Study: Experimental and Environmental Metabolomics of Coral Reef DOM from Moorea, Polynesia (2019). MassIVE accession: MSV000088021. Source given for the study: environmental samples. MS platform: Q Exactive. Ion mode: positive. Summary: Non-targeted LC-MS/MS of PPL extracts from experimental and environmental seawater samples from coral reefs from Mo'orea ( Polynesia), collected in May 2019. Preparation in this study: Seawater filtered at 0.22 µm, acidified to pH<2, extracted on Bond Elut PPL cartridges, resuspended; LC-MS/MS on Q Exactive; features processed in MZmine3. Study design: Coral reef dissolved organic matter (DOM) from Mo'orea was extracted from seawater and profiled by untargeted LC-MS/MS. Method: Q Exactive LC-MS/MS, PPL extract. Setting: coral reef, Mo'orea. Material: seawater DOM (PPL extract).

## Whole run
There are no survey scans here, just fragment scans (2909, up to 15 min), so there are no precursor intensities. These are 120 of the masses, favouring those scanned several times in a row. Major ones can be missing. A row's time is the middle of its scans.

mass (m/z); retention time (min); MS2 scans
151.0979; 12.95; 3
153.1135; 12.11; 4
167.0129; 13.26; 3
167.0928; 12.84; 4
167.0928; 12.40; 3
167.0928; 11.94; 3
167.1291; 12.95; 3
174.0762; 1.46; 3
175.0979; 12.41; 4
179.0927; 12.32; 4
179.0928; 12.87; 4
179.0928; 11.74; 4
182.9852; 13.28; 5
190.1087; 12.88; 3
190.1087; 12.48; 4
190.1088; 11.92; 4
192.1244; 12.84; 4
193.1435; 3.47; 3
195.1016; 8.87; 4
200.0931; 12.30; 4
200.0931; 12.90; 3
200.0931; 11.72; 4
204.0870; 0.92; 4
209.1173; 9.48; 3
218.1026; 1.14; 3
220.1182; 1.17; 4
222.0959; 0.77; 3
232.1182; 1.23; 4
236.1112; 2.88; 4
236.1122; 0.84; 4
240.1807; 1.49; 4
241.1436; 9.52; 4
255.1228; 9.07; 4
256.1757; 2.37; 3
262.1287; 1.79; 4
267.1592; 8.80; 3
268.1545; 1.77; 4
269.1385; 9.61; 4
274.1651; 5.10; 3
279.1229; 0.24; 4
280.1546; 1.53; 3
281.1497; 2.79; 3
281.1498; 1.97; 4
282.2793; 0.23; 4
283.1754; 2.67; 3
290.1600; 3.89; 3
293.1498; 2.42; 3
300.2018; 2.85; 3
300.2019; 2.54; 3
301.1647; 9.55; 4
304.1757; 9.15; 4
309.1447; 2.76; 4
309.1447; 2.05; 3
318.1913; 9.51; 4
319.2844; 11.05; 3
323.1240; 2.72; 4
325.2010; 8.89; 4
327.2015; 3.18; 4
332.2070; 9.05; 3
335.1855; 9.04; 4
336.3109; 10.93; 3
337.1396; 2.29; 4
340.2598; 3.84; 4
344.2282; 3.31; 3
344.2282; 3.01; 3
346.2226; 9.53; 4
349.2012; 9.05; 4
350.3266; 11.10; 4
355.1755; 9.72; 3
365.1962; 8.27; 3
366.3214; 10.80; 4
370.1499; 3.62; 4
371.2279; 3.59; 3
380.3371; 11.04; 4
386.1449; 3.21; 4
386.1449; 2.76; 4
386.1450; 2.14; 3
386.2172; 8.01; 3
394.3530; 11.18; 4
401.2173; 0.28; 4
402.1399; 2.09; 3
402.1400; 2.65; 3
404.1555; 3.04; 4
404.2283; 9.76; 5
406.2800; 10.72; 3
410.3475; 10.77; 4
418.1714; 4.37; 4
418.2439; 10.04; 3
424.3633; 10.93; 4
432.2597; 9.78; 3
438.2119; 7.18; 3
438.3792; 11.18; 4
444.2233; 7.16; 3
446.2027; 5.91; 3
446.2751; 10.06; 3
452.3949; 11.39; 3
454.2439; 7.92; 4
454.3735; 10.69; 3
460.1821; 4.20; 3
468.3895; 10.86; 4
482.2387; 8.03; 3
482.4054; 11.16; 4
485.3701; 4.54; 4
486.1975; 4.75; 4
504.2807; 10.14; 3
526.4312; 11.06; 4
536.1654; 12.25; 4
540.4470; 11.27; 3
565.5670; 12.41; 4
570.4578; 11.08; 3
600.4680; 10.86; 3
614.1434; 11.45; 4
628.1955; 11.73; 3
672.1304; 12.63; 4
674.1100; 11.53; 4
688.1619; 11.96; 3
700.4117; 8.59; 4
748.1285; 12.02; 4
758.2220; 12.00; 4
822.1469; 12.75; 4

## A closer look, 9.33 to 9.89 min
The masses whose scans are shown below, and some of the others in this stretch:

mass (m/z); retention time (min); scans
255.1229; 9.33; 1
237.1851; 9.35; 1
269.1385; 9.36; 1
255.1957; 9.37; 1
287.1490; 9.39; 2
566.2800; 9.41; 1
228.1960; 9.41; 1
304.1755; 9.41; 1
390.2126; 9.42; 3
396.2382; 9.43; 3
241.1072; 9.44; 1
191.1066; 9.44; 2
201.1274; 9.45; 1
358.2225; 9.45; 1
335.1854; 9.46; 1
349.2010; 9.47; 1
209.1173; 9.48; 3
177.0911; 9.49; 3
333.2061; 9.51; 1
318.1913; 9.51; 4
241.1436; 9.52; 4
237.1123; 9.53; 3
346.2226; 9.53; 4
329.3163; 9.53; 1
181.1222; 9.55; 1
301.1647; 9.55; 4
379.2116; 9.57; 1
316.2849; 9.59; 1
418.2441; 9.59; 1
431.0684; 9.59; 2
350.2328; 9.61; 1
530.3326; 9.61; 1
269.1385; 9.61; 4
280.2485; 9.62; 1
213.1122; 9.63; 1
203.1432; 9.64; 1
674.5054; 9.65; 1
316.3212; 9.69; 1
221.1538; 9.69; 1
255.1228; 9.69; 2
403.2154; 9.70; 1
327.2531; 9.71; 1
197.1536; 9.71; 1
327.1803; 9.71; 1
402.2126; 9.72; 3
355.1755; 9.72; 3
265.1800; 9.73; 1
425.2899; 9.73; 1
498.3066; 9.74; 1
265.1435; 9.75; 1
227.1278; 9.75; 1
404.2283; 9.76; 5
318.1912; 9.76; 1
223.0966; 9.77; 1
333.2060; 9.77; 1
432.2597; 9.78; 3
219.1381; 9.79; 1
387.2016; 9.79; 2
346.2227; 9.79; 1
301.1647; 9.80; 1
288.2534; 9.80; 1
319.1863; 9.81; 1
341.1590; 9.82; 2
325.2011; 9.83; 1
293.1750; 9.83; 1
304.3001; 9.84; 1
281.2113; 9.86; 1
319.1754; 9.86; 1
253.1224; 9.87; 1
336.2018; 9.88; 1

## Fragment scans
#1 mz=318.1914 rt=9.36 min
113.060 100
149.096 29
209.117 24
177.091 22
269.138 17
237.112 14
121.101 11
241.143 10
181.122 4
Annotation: Likely formula C15H24O6 ([M+NH4]+, ion C15H28NO6+). Confidence 0.96.
Fragment ions:
  m/z 269.138 C14H21O5+
  m/z 241.143 C13H21O4+ loss of C2H7NO2
  m/z 237.112 C13H17O4+
  m/z 209.117 C12H17O3+
  m/z 181.122 C11H17O2+ loss of C4H11NO4
  m/z 149.096 C10H13O+
  m/z 121.101 C9H13+ loss of C6H15NO6
  m/z 113.060 C6H9O2+

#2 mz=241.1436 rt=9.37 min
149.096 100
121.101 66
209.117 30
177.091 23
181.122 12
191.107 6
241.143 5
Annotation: Composition C13H21O4+; not identified further. Confidence 1.00.
Fragment ions:
  m/z 241.143 precursor
  m/z 209.117 C12H17O3+ loss of CH4O
  m/z 191.107 C12H15O2+
  m/z 181.122 C11H17O2+ loss of C2H4O2
  m/z 177.091 C11H13O2+
  m/z 149.096 C10H13O+ loss of C3H8O3
  m/z 121.101 C9H13+ loss of C4H8O4

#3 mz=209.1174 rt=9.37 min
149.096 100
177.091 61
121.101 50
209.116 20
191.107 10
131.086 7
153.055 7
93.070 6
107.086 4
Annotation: Composition C12H17O3+; not identified further. Confidence 1.00.
Fragment ions:
  m/z 209.116 precursor
  m/z 191.107 C12H15O2+ loss of H2O
  m/z 177.091 C11H13O2+ loss of CH4O
  m/z 153.055 C8H9O3+ loss of C4H8
  m/z 149.096 C10H13O+ loss of C2H4O2
  m/z 131.086 C10H11+ loss of C2H6O3
  m/z 121.101 C9H13+ loss of C3H4O3
  m/z 107.086 C8H11+ loss of C4H6O3
  m/z 93.070 C7H9+ loss of C5H8O3

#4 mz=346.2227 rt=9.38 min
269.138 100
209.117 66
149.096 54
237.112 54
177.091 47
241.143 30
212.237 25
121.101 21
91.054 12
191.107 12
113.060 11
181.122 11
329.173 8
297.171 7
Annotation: Composition C17H32NO6+; not identified further. Confidence 0.97.
Fragment ions:
  m/z 269.138 C14H21O5+
  m/z 241.143 C13H21O4+ loss of C4H11NO2
  m/z 212.237 C14H30N+ loss of C3H2O6
  m/z 181.122 C11H17O2+ loss of C6H15NO4
  m/z 177.091 C11H13O2+
  m/z 149.096 C10H13O+
  m/z 121.101 C9H13+
  m/z 113.060 C6H9O2+
  m/z 91.054 C7H7+

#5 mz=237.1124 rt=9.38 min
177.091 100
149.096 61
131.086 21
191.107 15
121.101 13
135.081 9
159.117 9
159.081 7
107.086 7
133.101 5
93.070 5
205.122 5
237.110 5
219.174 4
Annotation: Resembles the [M+H-H2O]+ spectrum of Genipin (COC(=O)C1=COC(O)C2C(CO)=CCC12, m/z 209.0808); the precursor differs by +C2H4. That gives C13H17O4+. The formula is firmer than the structure.
Fragment ions:
  m/z 237.110 precursor
  m/z 191.107 C12H15O2+ loss of CH2O2
  m/z 177.091 C11H13O2+ loss of C2H4O2
  m/z 159.117 C12H15+ loss of CH2O4
  m/z 159.081 C11H11O+ loss of C2H6O3
  m/z 149.096 C10H13O+ loss of C3H4O3
  m/z 135.081 C9H11O+ loss of C4H6O3
  m/z 133.101 C10H13+ loss of C3H4O4
  m/z 131.086 C10H11+ loss of C3H6O4
  m/z 121.101 C9H13+ loss of C4H4O4
  m/z 107.086 C8H11+ loss of C5H6O4

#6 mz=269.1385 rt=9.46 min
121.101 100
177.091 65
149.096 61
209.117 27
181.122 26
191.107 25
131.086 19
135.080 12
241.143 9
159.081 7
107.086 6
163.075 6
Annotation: Composition C14H21O5+; not identified further. Confidence 1.00.
Fragment ions:
  m/z 241.143 C13H21O4+ loss of CO
  m/z 209.117 C12H17O3+ loss of C2H4O2
  m/z 191.107 C12H15O2+ loss of C2H6O3
  m/z 181.122 C11H17O2+ loss of C3H4O3
  m/z 177.091 C11H13O2+ loss of C3H8O3
  m/z 163.075 C10H11O2+ loss of C4H10O3
  m/z 159.081 C11H11O+
  m/z 149.096 C10H13O+ loss of C4H8O4
  m/z 135.080 C9H11O+ loss of C5H10O4
  m/z 131.086 C10H11+ loss of C4H10O5
  m/z 121.101 C9H13+ loss of C5H8O5
  m/z 107.086 C8H11+ loss of C6H10O5

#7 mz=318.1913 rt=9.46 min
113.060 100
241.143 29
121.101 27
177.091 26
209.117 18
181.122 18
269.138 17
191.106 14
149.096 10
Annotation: Likely formula C15H24O6 ([M+NH4]+, ion C15H28NO6+). Confidence 0.92.
Chance of each structure for C15H24O6 [M+NH4]+:
  2-[2-(2-prop-2-enoyloxypropoxy)propoxy]propyl prop-2-enoate, C=CC(=O)OCC(C)OCC(C)OCC(C)OC(=O)C=C (0.07)
  C=C(C)C(=O)OCCOCCCOCCOC(=O)C(=C)C (0.04)
  other (0.89)
Fragment ions:
  m/z 269.138 C14H21O5+
  m/z 241.143 C13H21O4+ loss of C2H7NO2
  m/z 209.117 C12H17O3+
  m/z 191.106 C12H15O2+
  m/z 181.122 C11H17O2+ loss of C4H11NO4
  m/z 149.096 C10H13O+
  m/z 121.101 C9H13+ loss of C6H15NO6
  m/z 113.060 C6H9O2+

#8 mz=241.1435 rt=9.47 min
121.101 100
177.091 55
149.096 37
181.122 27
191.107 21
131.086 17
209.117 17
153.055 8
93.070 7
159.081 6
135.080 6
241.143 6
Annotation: Likely formula C13H20O4 ([M+H]+, ion C13H21O4+). Confidence 0.91.
Fragment ions:
  m/z 241.143 precursor
  m/z 209.117 C12H17O3+ loss of CH4O
  m/z 191.107 C12H15O2+
  m/z 181.122 C11H17O2+ loss of C2H4O2
  m/z 177.091 C11H13O2+
  m/z 159.081 C11H11O+
  m/z 153.055 C8H9O3+ loss of C5H12O
  m/z 149.096 C10H13O+ loss of C3H8O3
  m/z 135.080 C9H11O+ loss of C4H10O3
  m/z 131.086 C10H11+
  m/z 121.101 C9H13+ loss of C4H8O4
  m/z 93.070 C7H9+ loss of C6H12O4

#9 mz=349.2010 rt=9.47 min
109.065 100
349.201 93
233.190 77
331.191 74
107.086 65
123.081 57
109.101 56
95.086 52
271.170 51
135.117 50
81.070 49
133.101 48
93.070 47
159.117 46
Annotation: Composition C20H29O5+; not identified further. Confidence 1.00.
Fragment ions:
  m/z 349.201 precursor
  m/z 331.191 C20H27O4+ loss of H2O
  m/z 271.170 C18H23O2+ loss of C2H6O3
  m/z 233.190 C16H25O+ loss of C4H4O4
  m/z 159.117 C12H15+ loss of C8H14O5
  m/z 135.117 C10H15+
  m/z 133.101 C10H13+
  m/z 123.081 C8H11O+
  m/z 109.101 C8H13+
  m/z 109.065 C7H9O+
  m/z 107.086 C8H11+
  m/z 95.086 C7H11+
  m/z 93.070 C7H9+
  m/z 81.070 C6H9+

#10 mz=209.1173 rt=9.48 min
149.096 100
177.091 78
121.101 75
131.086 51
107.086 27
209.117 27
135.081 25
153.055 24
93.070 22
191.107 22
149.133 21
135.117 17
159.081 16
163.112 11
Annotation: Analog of Methyl jasmonate (CCC=CCC1C(=O)CCC1CC(=O)OC); mass difference -16.0313, -CH4. Likely C12H16O3, observed as [M+H]+. The scaffold is a hypothesis.
Fragment ions:
  m/z 209.117 precursor
  m/z 191.107 C12H15O2+ loss of H2O
  m/z 177.091 C11H13O2+ loss of CH4O
  m/z 159.081 C11H11O+
  m/z 153.055 C8H9O3+ loss of C4H8
  m/z 149.096 C10H13O+ loss of C2H4O2
  m/z 135.081 C9H11O+ loss of C3H6O2
  m/z 131.086 C10H11+ loss of C2H6O3
  m/z 121.101 C9H13+ loss of C3H4O3
  m/z 107.086 C8H11+ loss of C4H6O3
  m/z 93.070 C7H9+ loss of C5H8O3

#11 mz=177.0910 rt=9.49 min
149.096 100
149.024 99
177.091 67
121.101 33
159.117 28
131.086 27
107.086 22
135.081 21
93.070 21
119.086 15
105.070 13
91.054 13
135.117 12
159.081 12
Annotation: Composition C11H13O2+; not identified further. Confidence 1.00.
Fragment ions:
  m/z 177.091 precursor
  m/z 159.081 C11H11O+ loss of H2O
  m/z 149.096 C10H13O+ loss of CO
  m/z 135.081 C9H11O+ loss of C2H2O
  m/z 131.086 C10H11+ loss of CH2O2
  m/z 121.101 C9H13+ loss of C2O2
  m/z 119.086 C9H11+ loss of C2H2O2
  m/z 107.086 C8H11+ loss of C3H2O2
  m/z 105.070 C8H9+ loss of C3H4O2
  m/z 93.070 C7H9+ loss of C4H4O2
  m/z 91.054 C7H7+ loss of C4H6O2

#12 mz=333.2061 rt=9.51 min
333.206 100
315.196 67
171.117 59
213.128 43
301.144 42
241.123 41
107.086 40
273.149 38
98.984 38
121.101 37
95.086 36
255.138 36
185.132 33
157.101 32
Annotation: Composition C20H29O4+; not identified further. Confidence 1.00.
Fragment ions:
  m/z 333.206 precursor
  m/z 315.196 C20H27O3+ loss of H2O
  m/z 273.149 C17H21O3+ loss of C3H8O
  m/z 255.138 C17H19O2+
  m/z 213.128 C15H17O+ loss of C5H12O3
  m/z 185.132 C14H17+ loss of C6H12O4
  m/z 171.117 C13H15+ loss of C7H14O4
  m/z 157.101 C12H13+ loss of C8H16O4
  m/z 121.101 C9H13+
  m/z 107.086 C8H11+
  m/z 95.086 C7H11+

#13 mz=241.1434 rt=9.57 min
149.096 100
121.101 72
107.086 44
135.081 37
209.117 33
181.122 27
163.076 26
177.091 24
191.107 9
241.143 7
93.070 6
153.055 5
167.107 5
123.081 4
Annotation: Likely formula C13H20O4 ([M+H]+, ion C13H21O4+). Confidence 0.94.
Fragment ions:
  m/z 241.143 precursor
  m/z 209.117 C12H17O3+ loss of CH4O
  m/z 191.107 C12H15O2+
  m/z 181.122 C11H17O2+ loss of C2H4O2
  m/z 177.091 C11H13O2+
  m/z 167.107 C10H15O2+ loss of C3H6O2
  m/z 163.076 C10H11O2+
  m/z 153.055 C8H9O3+ loss of C5H12O
  m/z 149.096 C10H13O+ loss of C3H8O3
  m/z 135.081 C9H11O+ loss of C4H10O3
  m/z 123.081 C8H11O+ loss of C5H10O3
  m/z 121.101 C9H13+ loss of C4H8O4
  m/z 107.086 C8H11+ loss of C5H10O4
  m/z 93.070 C7H9+ loss of C6H12O4

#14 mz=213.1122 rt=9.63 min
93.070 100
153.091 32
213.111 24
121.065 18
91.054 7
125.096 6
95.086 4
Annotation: Likely formula C11H16O4 ([M+H]+, ion C11H17O4+). Confidence 0.75.
Fragment ions:
  m/z 213.111 precursor
  m/z 153.091 C9H13O2+ loss of C2H4O2
  m/z 125.096 C8H13O+ loss of C3H4O3
  m/z 121.065 C8H9O+ loss of C3H8O3
  m/z 95.086 C7H11+ loss of C4H6O4
  m/z 93.070 C7H9+ loss of C4H8O4
  m/z 91.054 C7H7+ loss of C4H10O4

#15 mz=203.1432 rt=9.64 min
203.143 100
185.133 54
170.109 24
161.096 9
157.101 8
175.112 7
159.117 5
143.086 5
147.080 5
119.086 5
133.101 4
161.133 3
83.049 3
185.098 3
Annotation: Composition C14H19O+; not identified further. Confidence 1.00.
Fragment ions:
  m/z 203.143 precursor
  m/z 185.133 C14H17+ loss of H2O
  m/z 175.112 C12H15O+ loss of C2H4
  m/z 170.109 C13H14+•
  m/z 161.133 C12H17+ loss of C2H2O
  m/z 161.096 C11H13O+ loss of C3H6
  m/z 159.117 C12H15+ loss of C2H4O
  m/z 157.101 C12H13+ loss of C2H6O
  m/z 147.080 C10H11O+ loss of C4H8
  m/z 143.086 C11H11+ loss of C3H8O
  m/z 133.101 C10H13+ loss of C4H6O
  m/z 119.086 C9H11+ loss of C5H8O
  m/z 83.049 C5H7O+ loss of C9H12

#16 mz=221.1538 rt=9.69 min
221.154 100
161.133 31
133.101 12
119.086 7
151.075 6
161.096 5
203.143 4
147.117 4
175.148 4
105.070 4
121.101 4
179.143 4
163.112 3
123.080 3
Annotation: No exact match. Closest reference: Dihydrojasmonic Acid, CCCCCC1C(=O)CCC1CC(=O)O ([M+H-H2O]+ 195.1380), shifted by +26.0157 (+C2H2). That gives C14H21O2+. Reads as C2H2 more (two carbons and a double bond). The formula is firmer than the structure.
Fragment ions:
  m/z 221.154 precursor
  m/z 203.143 C14H19O+ loss of H2O
  m/z 179.143 C12H19O+ loss of C2H2O
  m/z 175.148 C13H19+ loss of CH2O2
  m/z 161.133 C12H17+ loss of C2H4O2
  m/z 161.096 C11H13O+ loss of C3H8O
  m/z 151.075 C9H11O2+ loss of C5H10
  m/z 147.117 C11H15+ loss of C3H6O2
  m/z 133.101 C10H13+ loss of C4H8O2
  m/z 123.080 C8H11O+ loss of C6H10O
  m/z 121.101 C9H13+ loss of C5H8O2
  m/z 119.086 C9H11+ loss of C5H10O2
  m/z 105.070 C8H9+ loss of C6H12O2

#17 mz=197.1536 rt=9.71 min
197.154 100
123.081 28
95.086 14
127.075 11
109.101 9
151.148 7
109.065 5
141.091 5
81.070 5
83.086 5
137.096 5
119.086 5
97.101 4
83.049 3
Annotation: Likely formula C12H20O2 ([M+H]+, ion C12H21O2+). Confidence 0.97.
Chance of each structure for C12H20O2 [M+H]+:
  3,4,5-Trimethyl-5-pentyl-5H-furan-2-one, CCCCCC1(C)OC(=O)C(C)=C1C (0.09)
  2-hexyl-2,5-dimethylfuran-3-one, CCCCCCC1(C)OC(C)=CC1=O (0.04)
  4-hexyl-5,5-dimethylfuran-2-one, CCCCCCC1=CC(=O)OC1(C)C (0.03)
  other (0.84)
Fragment ions:
  m/z 197.154 precursor
  m/z 151.148 C11H19+ loss of CH2O2
  m/z 141.091 C8H13O2+ loss of C4H8
  m/z 137.096 C9H13O+ loss of C3H8O
  m/z 127.075 C7H11O2+ loss of C5H10
  m/z 123.081 C8H11O+ loss of C4H10O
  m/z 119.086 C9H11+
  m/z 109.101 C8H13+ loss of C4H8O2
  m/z 109.065 C7H9O+ loss of C5H12O
  m/z 97.101 C7H13+ loss of C5H8O2
  m/z 95.086 C7H11+ loss of C5H10O2
  m/z 83.086 C6H11+ loss of C6H10O2
  m/z 83.049 C5H7O+ loss of C7H14O
  m/z 81.070 C6H9+ loss of C6H12O2

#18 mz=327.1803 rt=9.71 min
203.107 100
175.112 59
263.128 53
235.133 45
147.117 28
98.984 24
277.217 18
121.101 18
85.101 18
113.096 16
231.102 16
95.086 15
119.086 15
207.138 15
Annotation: Likely formula C17H26O6 ([M+H]+, ion C17H27O6+). Confidence 0.93.
Fragment ions:
  m/z 263.128 C15H19O4+
  m/z 235.133 C14H19O3+ loss of C3H8O3
  m/z 231.102 C14H15O3+
  m/z 207.138 C13H19O2+ loss of C4H8O4
  m/z 175.112 C12H15O+ loss of C5H12O5
  m/z 147.117 C11H15+ loss of C6H12O6
  m/z 121.101 C9H13+
  m/z 119.086 C9H11+
  m/z 113.096 C7H13O+
  m/z 95.086 C7H11+
  m/z 85.101 C6H13+

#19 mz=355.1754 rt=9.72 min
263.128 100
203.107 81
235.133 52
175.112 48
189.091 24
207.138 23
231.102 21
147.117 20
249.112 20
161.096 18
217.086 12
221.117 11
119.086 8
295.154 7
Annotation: Likely formula C18H26O7 ([M+H]+, ion C18H27O7+). Confidence 0.95.
Fragment ions:
  m/z 295.154 C16H23O5+ loss of C2H4O2
  m/z 263.128 C15H19O4+ loss of C3H8O3
  m/z 249.112 C14H17O4+ loss of C4H10O3
  m/z 235.133 C14H19O3+ loss of C4H8O4
  m/z 221.117 C13H17O3+ loss of C5H10O4
  m/z 207.138 C13H19O2+ loss of C5H8O5
  m/z 203.107 C13H15O2+ loss of C5H12O5
  m/z 189.091 C12H13O2+ loss of C6H14O5
  m/z 175.112 C12H15O+ loss of C6H12O6
  m/z 161.096 C11H13O+ loss of C7H14O6
  m/z 147.117 C11H15+
  m/z 119.086 C9H11+

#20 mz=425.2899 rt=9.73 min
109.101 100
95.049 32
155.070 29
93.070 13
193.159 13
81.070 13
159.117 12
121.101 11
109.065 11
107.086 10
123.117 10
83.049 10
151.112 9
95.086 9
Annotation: Composition C24H41O6+; not identified further. Confidence 1.00.
Fragment ions:
  m/z 193.159 C13H21O+
  m/z 159.117 C12H15+
  m/z 155.070 C8H11O3+
  m/z 151.112 C10H15O+
  m/z 123.117 C9H15+
  m/z 121.101 C9H13+
  m/z 109.101 C8H13+
  m/z 109.065 C7H9O+
  m/z 107.086 C8H11+
  m/z 95.086 C7H11+
  m/z 95.049 C6H7O+
  m/z 93.070 C7H9+
  m/z 83.049 C5H7O+
  m/z 81.070 C6H9+

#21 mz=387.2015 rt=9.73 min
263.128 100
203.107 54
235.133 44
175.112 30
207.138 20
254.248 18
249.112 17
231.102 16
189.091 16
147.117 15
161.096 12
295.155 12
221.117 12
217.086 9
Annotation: Likely formula C19H30O8 ([M+H]+, ion C19H31O8+). Confidence 0.96.
Fragment ions:
  m/z 295.155 C16H23O5+ loss of C3H8O3
  m/z 235.133 C14H19O3+ loss of C5H12O5
  m/z 221.117 C13H17O3+ loss of C6H14O5
  m/z 207.138 C13H19O2+ loss of C6H12O6
  m/z 203.107 C13H15O2+
  m/z 189.091 C12H13O2+
  m/z 175.112 C12H15O+
  m/z 161.096 C11H13O+
  m/z 147.117 C11H15+

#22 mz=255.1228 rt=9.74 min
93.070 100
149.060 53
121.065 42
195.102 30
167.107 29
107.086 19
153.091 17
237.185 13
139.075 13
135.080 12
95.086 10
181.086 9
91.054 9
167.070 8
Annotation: Composition C13H19O5+; not identified further. Confidence 1.00.
Fragment ions:
  m/z 195.102 C11H15O3+ loss of C2H4O2
  m/z 181.086 C10H13O3+ loss of C3H6O2
  m/z 167.107 C10H15O2+ loss of C3H4O3
  m/z 167.070 C9H11O3+ loss of C4H8O2
  m/z 153.091 C9H13O2+ loss of C4H6O3
  m/z 149.060 C9H9O2+ loss of C4H10O3
  m/z 139.075 C8H11O2+ loss of C5H8O3
  m/z 135.080 C9H11O+ loss of C4H8O4
  m/z 121.065 C8H9O+ loss of C5H10O4
  m/z 107.086 C8H11+ loss of C5H8O5
  m/z 95.086 C7H11+ loss of C6H8O5
  m/z 93.070 C7H9+ loss of C6H10O5
  m/z 91.054 C7H7+ loss of C6H12O5

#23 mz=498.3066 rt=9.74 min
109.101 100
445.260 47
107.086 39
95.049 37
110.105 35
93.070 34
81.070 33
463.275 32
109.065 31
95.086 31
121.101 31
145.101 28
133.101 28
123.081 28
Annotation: Likely formula C26H40O8 ([M+NH4]+, ion C26H44NO8+). Confidence 0.98.
Fragment ions:
  m/z 445.260 C26H37O6+ loss of 2 H2O + NH3
  m/z 145.101 C11H13+
  m/z 133.101 C10H13+
  m/z 123.081 C8H11O+
  m/z 121.101 C9H13+
  m/z 109.101 C8H13+
  m/z 109.065 C7H9O+
  m/z 107.086 C8H11+
  m/z 95.086 C7H11+
  m/z 95.049 C6H7O+
  m/z 93.070 C7H9+
  m/z 81.070 C6H9+

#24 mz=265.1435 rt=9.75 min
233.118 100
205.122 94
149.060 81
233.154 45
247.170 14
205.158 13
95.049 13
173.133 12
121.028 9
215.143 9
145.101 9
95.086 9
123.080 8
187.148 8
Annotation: Likely formula C15H20O4 ([M+H]+, ion C15H21O4+). Confidence 0.97.
Fragment ions:
  m/z 233.118 C14H17O3+ loss of CH4O
  m/z 205.122 C13H17O2+ loss of C2H4O2
  m/z 187.148 C14H19+ loss of CH2O4
  m/z 173.133 C13H17+ loss of C2H4O4
  m/z 149.060 C9H9O2+ loss of C6H12O2
  m/z 145.101 C11H13+ loss of C4H8O4
  m/z 123.080 C8H11O+ loss of C7H10O3
  m/z 121.028 C7H5O2+ loss of C8H16O2
  m/z 95.086 C7H11+ loss of C8H10O4
  m/z 95.049 C6H7O+ loss of C9H14O3

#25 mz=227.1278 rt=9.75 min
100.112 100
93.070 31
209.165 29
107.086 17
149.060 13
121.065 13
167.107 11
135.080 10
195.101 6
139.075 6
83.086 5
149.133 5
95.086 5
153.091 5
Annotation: Likely formula C12H18O4 ([M+H]+, ion C12H19O4+).

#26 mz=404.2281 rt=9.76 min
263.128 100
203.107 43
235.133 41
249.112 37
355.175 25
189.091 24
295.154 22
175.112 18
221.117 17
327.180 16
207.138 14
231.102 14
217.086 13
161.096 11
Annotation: Comes out with scan 21, and the two masses fit one molecule, C19H30O8, as [M+H]+ there and [M+NH4]+ here. The ion is then C19H34NO8+.
Fragment ions:
  m/z 355.175 C18H27O7+
  m/z 327.180 C17H27O6+ loss of C2H7NO2
  m/z 295.154 C16H23O5+
  m/z 221.117 C13H17O3+
  m/z 217.086 C13H13O3+
  m/z 207.138 C13H19O2+ loss of C6H15NO6
  m/z 203.107 C13H15O2+
  m/z 189.091 C12H13O2+
  m/z 175.112 C12H15O+
  m/z 161.096 C11H13O+

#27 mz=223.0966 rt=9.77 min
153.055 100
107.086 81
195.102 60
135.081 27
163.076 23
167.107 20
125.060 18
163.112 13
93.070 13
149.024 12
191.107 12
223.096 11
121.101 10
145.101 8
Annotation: Composition C12H15O4+; not identified further. Confidence 1.00.
Fragment ions:
  m/z 223.096 precursor
  m/z 195.102 C11H15O3+ loss of CO
  m/z 167.107 C10H15O2+ loss of C2O2
  m/z 163.076 C10H11O2+ loss of C2H4O2
  m/z 153.055 C8H9O3+ loss of C4H6O
  m/z 149.024 C8H5O3+ loss of C4H10O
  m/z 145.101 C11H13+ loss of CH2O4
  m/z 135.081 C9H11O+ loss of C3H4O3
  m/z 125.060 C7H9O2+ loss of C5H6O2
  m/z 121.101 C9H13+ loss of C3H2O4
  m/z 107.086 C8H11+ loss of C4H4O4
  m/z 93.070 C7H9+ loss of C5H6O4

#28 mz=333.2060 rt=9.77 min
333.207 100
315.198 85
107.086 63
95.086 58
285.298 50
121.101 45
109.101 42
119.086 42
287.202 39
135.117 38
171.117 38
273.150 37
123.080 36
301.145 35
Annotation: Likely formula C20H28O4 ([M+H]+, ion C20H29O4+). Confidence 0.83.
Fragment ions:
  m/z 333.207 precursor
  m/z 171.117 C13H15+ loss of C7H14O4
  m/z 135.117 C10H15+ loss of C10H14O4
  m/z 123.080 C8H11O+
  m/z 121.101 C9H13+
  m/z 119.086 C9H11+
  m/z 109.101 C8H13+
  m/z 107.086 C8H11+
  m/z 95.086 C7H11+

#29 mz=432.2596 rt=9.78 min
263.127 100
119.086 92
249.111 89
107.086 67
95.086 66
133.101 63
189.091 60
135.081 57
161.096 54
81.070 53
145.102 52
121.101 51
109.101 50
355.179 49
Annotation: Likely formula C21H34O8 ([M+NH4]+, ion C21H38NO8+). A better scan would help confirm this. Confidence 0.81.
Fragment ions:
  m/z 189.091 C12H13O2+
  m/z 161.096 C11H13O+
  m/z 145.102 C11H13+
  m/z 135.081 C9H11O+
  m/z 133.101 C10H13+
  m/z 121.101 C9H13+
  m/z 119.086 C9H11+
  m/z 109.101 C8H13+
  m/z 107.086 C8H11+
  m/z 95.086 C7H11+
  m/z 81.070 C6H9+

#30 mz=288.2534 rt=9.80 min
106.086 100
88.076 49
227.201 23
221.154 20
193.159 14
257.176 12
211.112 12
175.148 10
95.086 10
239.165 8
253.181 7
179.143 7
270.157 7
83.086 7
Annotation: [M+H]+ of C16H33NO3; a weak lead is Lauryl diethanolamide, CCCCCCCCCCCC(=O)N(CCO)CCO or something close to it. Confidence 0.61.
Fragment ions:
  m/z 227.201 C14H27O2+ loss of C2H7NO
  m/z 193.159 C13H21O+
  m/z 175.148 C13H19+
  m/z 106.086 C4H12NO2+ loss of C12H22O
  m/z 95.086 C7H11+
  m/z 88.076 C4H10NO+
  m/z 83.086 C6H11+

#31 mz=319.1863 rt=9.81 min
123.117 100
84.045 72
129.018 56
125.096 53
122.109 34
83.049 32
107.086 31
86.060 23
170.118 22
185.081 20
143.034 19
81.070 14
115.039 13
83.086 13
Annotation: Small ions: 170.118 C9H16NO2+, 143.034 C6H7O4+, 129.018 C5H5O4+, 125.096 C8H13O+, 123.117 C9H15+, 115.039 C5H7O3+, 107.086 C8H11+, 86.060 C4H8NO+, 84.045 C4H6NO+, 83.086 C6H11+, 83.049 C5H7O+, 81.070 C6H9+.

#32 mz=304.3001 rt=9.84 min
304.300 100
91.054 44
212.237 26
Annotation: Benzododecinium, CCCCCCCCCCCC[N+](C)(C)Cc1ccccc1 or a close isomer (C21H38N, [M]+). Confidence 0.97. Class: Benzene and substituted derivatives.
Fragment ions:
  m/z 304.300 precursor
  m/z 212.237 C14H30N+ loss of C7H8
  m/z 91.054 C7H7+

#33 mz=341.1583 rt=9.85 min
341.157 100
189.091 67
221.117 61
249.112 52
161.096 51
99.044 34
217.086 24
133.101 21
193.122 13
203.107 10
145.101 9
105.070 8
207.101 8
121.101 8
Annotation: Small ions: 145.101 C11H13+, 133.101 C10H13+, 121.101 C9H13+, 105.070 C8H9+, 99.044 C5H7O2+.

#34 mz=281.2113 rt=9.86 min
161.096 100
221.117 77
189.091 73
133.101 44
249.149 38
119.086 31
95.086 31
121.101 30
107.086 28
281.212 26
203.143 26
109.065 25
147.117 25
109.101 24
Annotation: Composition C17H29O3+; not identified further. A better scan would help confirm this. Confidence 0.95.
Fragment ions:
  m/z 281.212 precursor
  m/z 203.143 C14H19O+
  m/z 147.117 C11H15+ loss of C6H14O3
  m/z 133.101 C10H13+ loss of C7H16O3
  m/z 121.101 C9H13+ loss of C8H16O3
  m/z 119.086 C9H11+ loss of C8H18O3
  m/z 109.101 C8H13+ loss of C9H16O3
  m/z 109.065 C7H9O+ loss of C10H20O2
  m/z 107.086 C8H11+ loss of C9H18O3
  m/z 95.086 C7H11+ loss of C10H18O3

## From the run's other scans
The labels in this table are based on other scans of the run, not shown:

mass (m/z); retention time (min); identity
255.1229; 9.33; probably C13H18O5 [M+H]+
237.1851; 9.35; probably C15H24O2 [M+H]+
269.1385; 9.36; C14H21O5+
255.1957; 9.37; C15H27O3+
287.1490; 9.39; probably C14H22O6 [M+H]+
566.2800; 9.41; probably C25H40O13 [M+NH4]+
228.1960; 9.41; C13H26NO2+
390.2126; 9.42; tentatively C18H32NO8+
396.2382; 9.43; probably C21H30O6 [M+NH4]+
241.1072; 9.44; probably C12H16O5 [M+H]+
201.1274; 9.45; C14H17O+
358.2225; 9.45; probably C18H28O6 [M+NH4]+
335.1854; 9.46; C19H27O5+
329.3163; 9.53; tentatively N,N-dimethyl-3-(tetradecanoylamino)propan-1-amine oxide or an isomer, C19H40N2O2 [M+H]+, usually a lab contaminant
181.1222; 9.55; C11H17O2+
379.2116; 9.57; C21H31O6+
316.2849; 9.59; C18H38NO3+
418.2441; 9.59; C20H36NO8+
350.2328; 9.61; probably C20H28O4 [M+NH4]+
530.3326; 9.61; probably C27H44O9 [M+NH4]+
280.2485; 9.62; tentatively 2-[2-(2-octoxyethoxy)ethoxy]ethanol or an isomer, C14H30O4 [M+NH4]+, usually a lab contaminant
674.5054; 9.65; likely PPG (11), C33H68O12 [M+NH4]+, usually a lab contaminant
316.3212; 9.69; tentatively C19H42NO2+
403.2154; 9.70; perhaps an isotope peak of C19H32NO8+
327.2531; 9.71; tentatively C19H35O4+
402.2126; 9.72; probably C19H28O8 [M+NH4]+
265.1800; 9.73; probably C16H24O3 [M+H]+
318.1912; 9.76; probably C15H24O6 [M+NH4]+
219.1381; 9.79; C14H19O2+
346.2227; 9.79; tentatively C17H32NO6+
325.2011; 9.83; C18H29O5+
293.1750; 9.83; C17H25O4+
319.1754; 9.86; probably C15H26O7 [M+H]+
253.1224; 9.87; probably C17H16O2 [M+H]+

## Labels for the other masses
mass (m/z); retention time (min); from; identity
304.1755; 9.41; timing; probably [M+NH4]+ of the molecule that gives 287.1490 (C14H22O6)
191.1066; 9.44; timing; probably [M+H-H2O]+ of the molecule that gives 209.1173 (C12H16O3)
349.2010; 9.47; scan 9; C20H29O5+
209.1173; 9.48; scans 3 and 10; probably C12H16O3 [M+H]+
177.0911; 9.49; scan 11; C11H13O2+
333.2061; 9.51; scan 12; C20H29O4+
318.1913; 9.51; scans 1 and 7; probably C15H24O6 [M+NH4]+
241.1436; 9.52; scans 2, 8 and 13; probably C13H20O4 [M+H]+
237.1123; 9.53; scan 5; C13H17O4+
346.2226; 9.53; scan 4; C17H32NO6+
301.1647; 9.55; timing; probably [M+H]+ of the molecule that gives 318.1913 (C15H24O6)
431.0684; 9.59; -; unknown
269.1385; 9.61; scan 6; C14H21O5+
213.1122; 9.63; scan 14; probably C11H16O4 [M+H]+
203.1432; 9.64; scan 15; C14H19O+
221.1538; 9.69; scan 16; C14H21O2+
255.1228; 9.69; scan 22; C13H19O5+
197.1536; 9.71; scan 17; probably C12H20O2 [M+H]+
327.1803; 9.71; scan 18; probably C17H26O6 [M+H]+
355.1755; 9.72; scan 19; probably C18H26O7 [M+H]+
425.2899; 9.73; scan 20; C24H41O6+
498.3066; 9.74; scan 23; probably C26H40O8 [M+NH4]+
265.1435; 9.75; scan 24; probably C15H20O4 [M+H]+
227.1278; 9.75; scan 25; probably C12H18O4 [M+H]+
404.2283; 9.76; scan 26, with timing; probably [M+NH4]+ of the molecule that gives 387.2016 (C19H30O8)
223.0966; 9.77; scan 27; C12H15O4+
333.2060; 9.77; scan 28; probably C20H28O4 [M+H]+
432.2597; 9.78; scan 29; probably C21H34O8 [M+NH4]+
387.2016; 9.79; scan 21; probably C19H30O8 [M+H]+
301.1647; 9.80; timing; probably [M+H]+ of the molecule that gives 318.1912 (C15H24O6)
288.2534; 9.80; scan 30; tentatively Lauryl diethanolamide or an isomer, C16H33NO3 [M+H]+, usually a lab contaminant
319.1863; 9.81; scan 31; unknown
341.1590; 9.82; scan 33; unknown
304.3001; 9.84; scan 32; Benzododecinium or an isomer, C21H38N [M]+, usually a lab contaminant
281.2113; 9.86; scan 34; probably C17H29O3+
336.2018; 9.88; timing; probably [M+NH4]+ of the molecule that gives 319.1754 (C15H26O7)

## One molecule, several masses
- At 9.39 min, 2 masses probably come from one molecule, C14H22O6: 287.1490 [M+H]+ and 304.1755 [M+NH4]+.
- At 9.48 min, 2 masses probably come from one molecule, C12H16O3: 209.1173 [M+H]+ and 191.1066 [M+H-H2O]+.
- At 9.51 min, 2 masses probably come from one molecule, C15H24O6: 318.1913 [M+NH4]+ and 301.1647 [M+H]+.
- At 9.76 min, 2 masses probably come from one molecule, C15H24O6: 318.1912 [M+NH4]+ and 301.1647 [M+H]+.
- At 9.79 min, 2 masses probably come from one molecule, C19H30O8: 387.2016 [M+H]+ and 404.2283 [M+NH4]+.
- At 9.86 min, 2 masses probably come from one molecule, C15H26O7: 319.1754 [M+H]+ and 336.2018 [M+NH4]+.